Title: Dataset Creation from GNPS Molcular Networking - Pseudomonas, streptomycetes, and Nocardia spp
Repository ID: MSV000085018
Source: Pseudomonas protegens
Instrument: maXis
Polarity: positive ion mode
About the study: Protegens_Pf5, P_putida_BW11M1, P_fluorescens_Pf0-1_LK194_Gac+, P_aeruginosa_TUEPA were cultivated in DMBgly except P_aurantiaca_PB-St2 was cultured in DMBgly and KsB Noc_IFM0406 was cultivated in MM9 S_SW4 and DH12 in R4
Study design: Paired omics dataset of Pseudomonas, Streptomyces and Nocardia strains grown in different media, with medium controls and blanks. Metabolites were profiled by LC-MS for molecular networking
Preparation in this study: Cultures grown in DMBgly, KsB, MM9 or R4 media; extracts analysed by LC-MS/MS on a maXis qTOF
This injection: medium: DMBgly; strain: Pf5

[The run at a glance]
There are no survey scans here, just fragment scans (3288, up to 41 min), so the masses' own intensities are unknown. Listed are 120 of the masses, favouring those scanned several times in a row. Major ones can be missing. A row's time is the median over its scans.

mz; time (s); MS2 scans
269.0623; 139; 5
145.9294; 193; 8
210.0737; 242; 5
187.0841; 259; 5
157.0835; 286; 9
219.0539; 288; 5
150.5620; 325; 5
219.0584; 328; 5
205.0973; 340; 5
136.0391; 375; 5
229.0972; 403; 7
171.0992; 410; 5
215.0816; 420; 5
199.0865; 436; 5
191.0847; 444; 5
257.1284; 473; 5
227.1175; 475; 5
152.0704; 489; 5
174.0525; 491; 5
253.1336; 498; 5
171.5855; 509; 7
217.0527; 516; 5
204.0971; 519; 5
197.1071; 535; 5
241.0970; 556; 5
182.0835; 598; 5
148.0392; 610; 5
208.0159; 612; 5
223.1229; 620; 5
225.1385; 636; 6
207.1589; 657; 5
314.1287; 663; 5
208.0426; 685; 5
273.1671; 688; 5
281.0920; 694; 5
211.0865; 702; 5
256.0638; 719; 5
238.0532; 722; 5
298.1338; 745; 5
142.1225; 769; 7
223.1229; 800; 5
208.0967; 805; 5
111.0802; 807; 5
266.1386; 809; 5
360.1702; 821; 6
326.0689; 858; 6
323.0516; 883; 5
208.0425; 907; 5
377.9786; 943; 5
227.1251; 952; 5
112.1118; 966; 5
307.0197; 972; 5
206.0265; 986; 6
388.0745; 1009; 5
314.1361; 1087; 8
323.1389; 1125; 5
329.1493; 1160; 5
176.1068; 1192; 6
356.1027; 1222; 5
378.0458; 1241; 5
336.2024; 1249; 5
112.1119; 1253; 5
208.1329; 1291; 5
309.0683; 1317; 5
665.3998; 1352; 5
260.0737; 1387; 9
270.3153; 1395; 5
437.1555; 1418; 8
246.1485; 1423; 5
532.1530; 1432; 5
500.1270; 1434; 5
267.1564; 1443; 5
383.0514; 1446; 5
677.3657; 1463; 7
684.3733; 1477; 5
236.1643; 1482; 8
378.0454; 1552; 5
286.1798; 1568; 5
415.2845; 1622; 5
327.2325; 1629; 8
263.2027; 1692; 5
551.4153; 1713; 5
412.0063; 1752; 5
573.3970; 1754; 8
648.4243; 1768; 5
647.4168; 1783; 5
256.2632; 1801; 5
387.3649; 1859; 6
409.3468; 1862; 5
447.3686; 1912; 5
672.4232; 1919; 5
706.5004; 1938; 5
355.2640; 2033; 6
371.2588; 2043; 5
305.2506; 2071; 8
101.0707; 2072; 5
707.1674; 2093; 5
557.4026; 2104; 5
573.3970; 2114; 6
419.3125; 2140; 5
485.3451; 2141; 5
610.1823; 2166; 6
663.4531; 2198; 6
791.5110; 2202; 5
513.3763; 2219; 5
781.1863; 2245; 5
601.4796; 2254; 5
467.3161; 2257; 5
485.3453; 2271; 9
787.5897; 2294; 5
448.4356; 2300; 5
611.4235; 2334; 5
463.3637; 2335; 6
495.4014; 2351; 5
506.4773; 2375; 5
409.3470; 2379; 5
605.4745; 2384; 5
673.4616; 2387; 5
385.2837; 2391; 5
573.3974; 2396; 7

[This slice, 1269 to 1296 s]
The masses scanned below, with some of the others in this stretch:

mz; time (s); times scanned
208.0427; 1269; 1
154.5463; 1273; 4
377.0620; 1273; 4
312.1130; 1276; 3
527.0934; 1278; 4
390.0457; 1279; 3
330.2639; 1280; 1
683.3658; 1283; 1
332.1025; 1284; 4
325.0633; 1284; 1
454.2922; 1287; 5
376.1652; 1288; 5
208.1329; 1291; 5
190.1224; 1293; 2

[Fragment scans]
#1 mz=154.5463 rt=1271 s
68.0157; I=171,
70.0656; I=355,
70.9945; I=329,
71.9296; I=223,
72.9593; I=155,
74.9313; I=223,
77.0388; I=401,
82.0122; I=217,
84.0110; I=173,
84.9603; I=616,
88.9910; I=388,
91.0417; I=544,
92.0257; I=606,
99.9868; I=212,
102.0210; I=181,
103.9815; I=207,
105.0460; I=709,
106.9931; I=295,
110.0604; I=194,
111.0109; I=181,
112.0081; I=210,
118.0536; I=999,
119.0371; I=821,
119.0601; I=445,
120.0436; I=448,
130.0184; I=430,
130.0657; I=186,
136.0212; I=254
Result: Formula: undetermined. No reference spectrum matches.

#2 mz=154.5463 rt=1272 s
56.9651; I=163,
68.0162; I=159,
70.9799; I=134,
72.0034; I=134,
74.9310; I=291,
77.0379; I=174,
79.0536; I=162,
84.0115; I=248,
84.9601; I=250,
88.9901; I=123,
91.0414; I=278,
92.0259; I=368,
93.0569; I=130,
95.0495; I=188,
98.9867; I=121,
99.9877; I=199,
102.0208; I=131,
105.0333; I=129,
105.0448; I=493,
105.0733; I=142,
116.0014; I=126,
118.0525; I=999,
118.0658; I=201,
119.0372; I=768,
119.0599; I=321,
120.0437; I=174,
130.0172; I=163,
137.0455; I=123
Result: Formula: undetermined. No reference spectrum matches.

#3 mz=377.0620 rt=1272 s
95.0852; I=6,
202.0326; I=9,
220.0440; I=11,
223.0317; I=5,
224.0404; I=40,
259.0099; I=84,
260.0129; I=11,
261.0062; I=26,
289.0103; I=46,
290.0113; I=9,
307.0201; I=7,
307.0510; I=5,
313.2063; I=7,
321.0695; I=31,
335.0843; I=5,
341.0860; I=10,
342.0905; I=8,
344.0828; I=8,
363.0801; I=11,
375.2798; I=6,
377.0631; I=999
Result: Losses from the precursor: HCl to 341.0860. By mass alone: 95.0852 C7H11+. Formula candidates: C11H18N2NaO9S+ 0.37. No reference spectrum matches.

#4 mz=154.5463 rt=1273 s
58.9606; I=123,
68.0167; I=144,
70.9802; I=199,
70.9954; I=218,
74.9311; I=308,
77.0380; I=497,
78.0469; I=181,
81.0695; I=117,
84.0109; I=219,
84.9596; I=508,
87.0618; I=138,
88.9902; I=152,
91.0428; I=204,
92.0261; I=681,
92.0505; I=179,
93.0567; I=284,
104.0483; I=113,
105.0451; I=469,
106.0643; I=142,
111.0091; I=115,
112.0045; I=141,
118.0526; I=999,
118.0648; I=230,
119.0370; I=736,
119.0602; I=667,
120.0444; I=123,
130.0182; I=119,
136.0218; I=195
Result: Formula: undetermined. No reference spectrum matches.

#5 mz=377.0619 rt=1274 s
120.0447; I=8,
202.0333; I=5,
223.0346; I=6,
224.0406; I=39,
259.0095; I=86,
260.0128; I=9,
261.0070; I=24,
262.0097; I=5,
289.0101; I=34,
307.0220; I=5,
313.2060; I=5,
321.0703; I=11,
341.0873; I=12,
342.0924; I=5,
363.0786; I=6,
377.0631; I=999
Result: Formula candidates: C11H18N2NaO9S+ 0.51. Top candidate: [M+Na]+ of C11H18N2O9S. Assuming C11H18N2NaO9S+: assigned ions: 307.0220 C7H12N2NaO8S+, 289.0101 C7H10N2NaO7S+, 261.0070 C9H9O7S+, 224.0406 C6H10NO8+, 223.0346 C9H7N2O5+, 120.0447 C7H6NO+. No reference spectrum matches.

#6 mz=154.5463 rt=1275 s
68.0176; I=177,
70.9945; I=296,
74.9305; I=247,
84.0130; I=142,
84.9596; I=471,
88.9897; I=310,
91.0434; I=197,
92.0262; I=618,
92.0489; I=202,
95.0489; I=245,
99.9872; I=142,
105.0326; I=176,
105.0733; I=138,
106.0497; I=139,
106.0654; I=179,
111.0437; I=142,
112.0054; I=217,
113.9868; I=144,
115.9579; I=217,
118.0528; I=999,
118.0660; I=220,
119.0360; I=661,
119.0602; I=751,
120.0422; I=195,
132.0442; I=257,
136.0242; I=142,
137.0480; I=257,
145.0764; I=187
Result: Formula: undetermined. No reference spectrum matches.

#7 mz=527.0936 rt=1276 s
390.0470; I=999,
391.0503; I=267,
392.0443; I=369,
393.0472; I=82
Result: Formula candidates: C25H23N2O7S2+ 0.27. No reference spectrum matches.

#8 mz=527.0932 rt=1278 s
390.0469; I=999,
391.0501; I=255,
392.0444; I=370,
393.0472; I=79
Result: Formula candidates: C25H23N2O7S2+ 0.25. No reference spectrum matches.

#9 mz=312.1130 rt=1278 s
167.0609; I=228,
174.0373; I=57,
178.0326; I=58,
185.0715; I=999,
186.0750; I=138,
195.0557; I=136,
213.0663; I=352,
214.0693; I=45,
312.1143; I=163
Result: Ion C20H14N3O+, likely [M+H]+ of C20H13N3O; structure open.
Chance of each structure for C20H13N3O [M+H]+:
- 16% (1H-Indol-3-yl)(9H-pyrido[3,4-b]indol-1-yl)methanone, O=C(c1c[nH]c2ccccc12)c1nccc2c1[nH]c1ccccc12
- 10% Marinoquinoline F, O=C(c1c[nH]c2ccccc12)c1nc2ccccc2c2cc[nH]c12
- 74% something else
Peak assignments:
- 167.0609 C11H7N2+
- 185.0715 C11H9N2O+
- 195.0557 C12H7N2O+
- 312.1143 C20H14N3O+ precursor

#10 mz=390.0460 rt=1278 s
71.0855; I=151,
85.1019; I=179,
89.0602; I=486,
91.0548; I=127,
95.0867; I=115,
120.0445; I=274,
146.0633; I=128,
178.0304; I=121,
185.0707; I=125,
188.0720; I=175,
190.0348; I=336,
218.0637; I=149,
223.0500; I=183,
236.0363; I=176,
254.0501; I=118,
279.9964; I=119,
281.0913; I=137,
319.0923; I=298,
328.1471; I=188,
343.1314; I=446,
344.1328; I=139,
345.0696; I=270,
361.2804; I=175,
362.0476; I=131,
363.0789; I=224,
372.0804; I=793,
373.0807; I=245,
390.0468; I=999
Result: By mass alone: 91.0548 C7H7+, 89.0602 C4H9O2+, 85.1019 C6H13+, 71.0855 C5H11+. Often a marker: 91.0548 (benzyl or tropylium), 89.0602 (polyethylene glycol unit); isomers are possible. Formula: undetermined. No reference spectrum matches.

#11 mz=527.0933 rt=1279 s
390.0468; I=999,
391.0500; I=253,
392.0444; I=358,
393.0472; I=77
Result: Formula candidates: C25H23N2O7S2+ 0.27. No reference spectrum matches.

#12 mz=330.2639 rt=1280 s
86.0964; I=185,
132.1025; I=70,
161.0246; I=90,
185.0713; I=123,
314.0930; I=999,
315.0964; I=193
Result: Composition C18H36NO4+; not identified further. A better scan would help confirm this. Much of the strong signal is not assigned to this ion.

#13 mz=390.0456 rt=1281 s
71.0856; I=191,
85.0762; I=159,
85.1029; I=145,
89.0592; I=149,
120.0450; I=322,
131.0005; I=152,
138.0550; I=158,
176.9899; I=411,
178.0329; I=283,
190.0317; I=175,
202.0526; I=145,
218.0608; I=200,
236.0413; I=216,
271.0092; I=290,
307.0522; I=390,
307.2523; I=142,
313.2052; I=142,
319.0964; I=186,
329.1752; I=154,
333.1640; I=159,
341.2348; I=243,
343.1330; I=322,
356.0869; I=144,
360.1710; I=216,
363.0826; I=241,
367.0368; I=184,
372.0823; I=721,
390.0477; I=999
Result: By mass alone: 138.0550 C7H8NO2+, 85.0762 C4H9N2+, 71.0856 C5H11+. Formula: undetermined. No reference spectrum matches.

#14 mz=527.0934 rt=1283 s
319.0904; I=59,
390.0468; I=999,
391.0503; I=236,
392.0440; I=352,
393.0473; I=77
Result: Formula candidates: C25H23N2O7S2+ 0.27. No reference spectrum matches.

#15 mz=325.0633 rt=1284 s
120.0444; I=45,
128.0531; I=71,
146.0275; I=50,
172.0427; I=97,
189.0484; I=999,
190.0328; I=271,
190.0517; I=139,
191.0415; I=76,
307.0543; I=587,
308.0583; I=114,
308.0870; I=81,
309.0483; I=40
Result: Losses from the precursor: H2O to 307.0543. Formula candidates: C17H13N2O3S+ 0.79. Top candidate: [M+H]+ of C17H12N2O3S. Assuming C17H13N2O3S+: peaks explained: 307.0543 C17H11N2O2S+, 190.0328 C10H8NOS+, 189.0484 C10H9N2S+, 120.0444 C7H6NO+. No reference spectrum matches.

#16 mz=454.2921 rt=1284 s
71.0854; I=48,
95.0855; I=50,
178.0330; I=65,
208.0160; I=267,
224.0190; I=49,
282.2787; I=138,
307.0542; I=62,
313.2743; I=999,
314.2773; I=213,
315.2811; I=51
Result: Fragments are those of a lysophosphatidylethanolamine. Mass fits LPE 16:0, C21H44NO7P, as [M+H]+.
Peak assignments:
- 71.0854 C5H11+
- 95.0855 C7H11+
- 282.2787 C18H36NO+
- 313.2743 C19H37O3+

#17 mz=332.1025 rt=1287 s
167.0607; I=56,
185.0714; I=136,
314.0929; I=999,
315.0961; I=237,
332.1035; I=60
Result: Ion C19H14N3O3+, likely [M+H]+ of C19H13N3O3; structure open.
Peak assignments:
- 167.0607 C11H7N2+
- 185.0714 C11H9N2O+
- 314.0929 C19H12N3O2+ (loss of H2O)
- 332.1035 C19H14N3O3+ precursor

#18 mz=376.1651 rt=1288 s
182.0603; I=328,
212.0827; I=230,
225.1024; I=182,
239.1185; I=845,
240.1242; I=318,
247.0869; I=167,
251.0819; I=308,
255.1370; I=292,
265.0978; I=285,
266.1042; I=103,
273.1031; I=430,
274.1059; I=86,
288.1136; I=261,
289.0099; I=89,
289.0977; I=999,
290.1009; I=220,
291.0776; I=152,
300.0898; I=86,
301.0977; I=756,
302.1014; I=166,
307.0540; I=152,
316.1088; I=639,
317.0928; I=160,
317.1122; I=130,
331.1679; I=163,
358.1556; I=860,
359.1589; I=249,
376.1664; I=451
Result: Ion formula probably C22H22N3O3+.
Peak assignments:
- 182.0603 C12H8NO+
- 212.0827 C12H10N3O+
- 225.1024 C14H13N2O+
- 239.1185 C15H15N2O+
- 247.0869 C16H11N2O+
- 251.0819 C15H11N2O2+
- 255.1370 C15H17N3O+•
- 265.0978 C16H13N2O2+
- 273.1031 C18H13N2O+
- 288.1136 C18H14N3O+ (loss of C4H8O2)
- 289.0977 C18H13N2O2+ (loss of C4H9NO)
- 291.0776 C17H11N2O3+ (loss of C5H11N)
- 301.0977 C19H13N2O2+ (loss of C3H9NO)
- 316.1088 C19H14N3O2+ (loss of C3H8O)
- 317.0928 C19H13N2O3+ (loss of C3H9N)
- 331.1679 C21H21N3O+•
- 358.1556 C22H20N3O2+ (loss of H2O)
- 376.1664 C22H22N3O3+ precursor

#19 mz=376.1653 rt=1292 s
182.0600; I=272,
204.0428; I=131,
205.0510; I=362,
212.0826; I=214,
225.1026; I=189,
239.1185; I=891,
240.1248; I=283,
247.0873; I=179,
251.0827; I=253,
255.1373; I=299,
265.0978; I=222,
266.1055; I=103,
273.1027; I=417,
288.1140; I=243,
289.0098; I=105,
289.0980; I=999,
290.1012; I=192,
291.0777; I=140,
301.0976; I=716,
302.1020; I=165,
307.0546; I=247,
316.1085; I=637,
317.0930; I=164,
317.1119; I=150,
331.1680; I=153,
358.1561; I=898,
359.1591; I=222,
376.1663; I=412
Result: Ion formula probably C22H22N3O3+.
Peak assignments:
- 182.0600 C12H8NO+
- 212.0826 C12H10N3O+
- 225.1026 C14H13N2O+
- 239.1185 C15H15N2O+
- 247.0873 C16H11N2O+
- 251.0827 C15H11N2O2+
- 265.0978 C16H13N2O2+
- 266.1055 C16H14N2O2+•
- 273.1027 C18H13N2O+
- 288.1140 C18H14N3O+ (loss of C4H8O2)
- 289.0980 C18H13N2O2+ (loss of C4H9NO)
- 291.0777 C17H11N2O3+ (loss of C5H11N)
- 301.0976 C19H13N2O2+ (loss of C3H9NO)
- 316.1085 C19H14N3O2+ (loss of C3H8O)
- 317.0930 C19H13N2O3+ (loss of C3H9N)
- 331.1680 C21H21N3O+•
- 358.1561 C22H20N3O2+ (loss of H2O)
- 376.1663 C22H22N3O3+ precursor

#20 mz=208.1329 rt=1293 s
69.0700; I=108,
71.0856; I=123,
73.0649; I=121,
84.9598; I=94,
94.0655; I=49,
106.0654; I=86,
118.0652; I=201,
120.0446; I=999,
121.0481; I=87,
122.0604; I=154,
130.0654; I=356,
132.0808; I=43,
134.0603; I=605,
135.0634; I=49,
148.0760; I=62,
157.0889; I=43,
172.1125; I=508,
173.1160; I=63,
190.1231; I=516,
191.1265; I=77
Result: Composition C12H18NO2+; not identified further.
Peak assignments:
- 69.0700 C5H9+
- 71.0856 C5H11+
- 73.0649 C4H9O+
- 94.0655 C6H8N+
- 106.0654 C7H8N+
- 118.0652 C8H8N+ (loss of C4H10O2)
- 120.0446 C7H6NO+ (loss of C5H12O)
- 122.0604 C7H8NO+ (loss of C5H10O)
- 130.0654 C9H8N+
- 132.0808 C9H10N+ (loss of C3H8O2)
- 134.0603 C8H8NO+ (loss of C4H10O)
- 148.0760 C9H10NO+ (loss of C3H8O)
- 172.1125 C12H14N+ (loss of 2 H2O)
- 190.1231 C12H16NO+ (loss of H2O)

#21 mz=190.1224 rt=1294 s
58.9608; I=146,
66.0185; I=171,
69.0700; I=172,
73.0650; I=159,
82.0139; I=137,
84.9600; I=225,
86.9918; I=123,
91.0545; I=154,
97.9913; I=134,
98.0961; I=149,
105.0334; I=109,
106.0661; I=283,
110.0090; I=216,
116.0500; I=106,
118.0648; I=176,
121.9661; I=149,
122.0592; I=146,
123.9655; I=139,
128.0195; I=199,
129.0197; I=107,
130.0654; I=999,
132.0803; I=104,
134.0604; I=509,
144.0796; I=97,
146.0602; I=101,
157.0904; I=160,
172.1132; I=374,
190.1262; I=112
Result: Composition C12H16NO+; not identified further.
Peak assignments:
- 69.0700 C5H9+
- 73.0650 C4H9O+
- 91.0545 C7H7+ (loss of C5H9NO)
- 98.0961 C6H12N+ (loss of C6H4O)
- 105.0334 C7H5O+ (loss of C5H11N)
- 106.0661 C7H8N+ (loss of C5H8O)
- 116.0500 C8H6N+ (loss of C4H10O)
- 118.0648 C8H8N+ (loss of C4H8O)
- 130.0654 C9H8N+ (loss of C3H8O)
- 132.0803 C9H10N+ (loss of C3H6O)
- 134.0604 C8H8NO+ (loss of C4H8)
- 146.0602 C9H8NO+ (loss of C3H8)
- 172.1132 C12H14N+ (loss of H2O)

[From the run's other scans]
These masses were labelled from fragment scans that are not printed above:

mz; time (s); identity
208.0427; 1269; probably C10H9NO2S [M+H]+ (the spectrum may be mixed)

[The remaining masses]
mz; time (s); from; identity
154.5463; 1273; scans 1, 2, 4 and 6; unassigned
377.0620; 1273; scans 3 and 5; unassigned
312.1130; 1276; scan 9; probably C20H13N3O [M+H]+
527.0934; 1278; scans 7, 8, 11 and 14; unassigned
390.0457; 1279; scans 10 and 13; unassigned
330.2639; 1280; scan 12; probably C18H36NO4+ (the spectrum may be mixed)
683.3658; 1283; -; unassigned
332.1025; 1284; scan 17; probably C19H13N3O3 [M+H]+
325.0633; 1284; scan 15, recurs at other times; unassigned (perhaps background, or a peak's tail)
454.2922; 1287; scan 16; LPE 16:0, C21H44NO7P [M+H]+
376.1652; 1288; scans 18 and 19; tentatively C22H22N3O3+
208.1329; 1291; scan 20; C12H18NO2+
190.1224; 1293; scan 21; C12H16NO+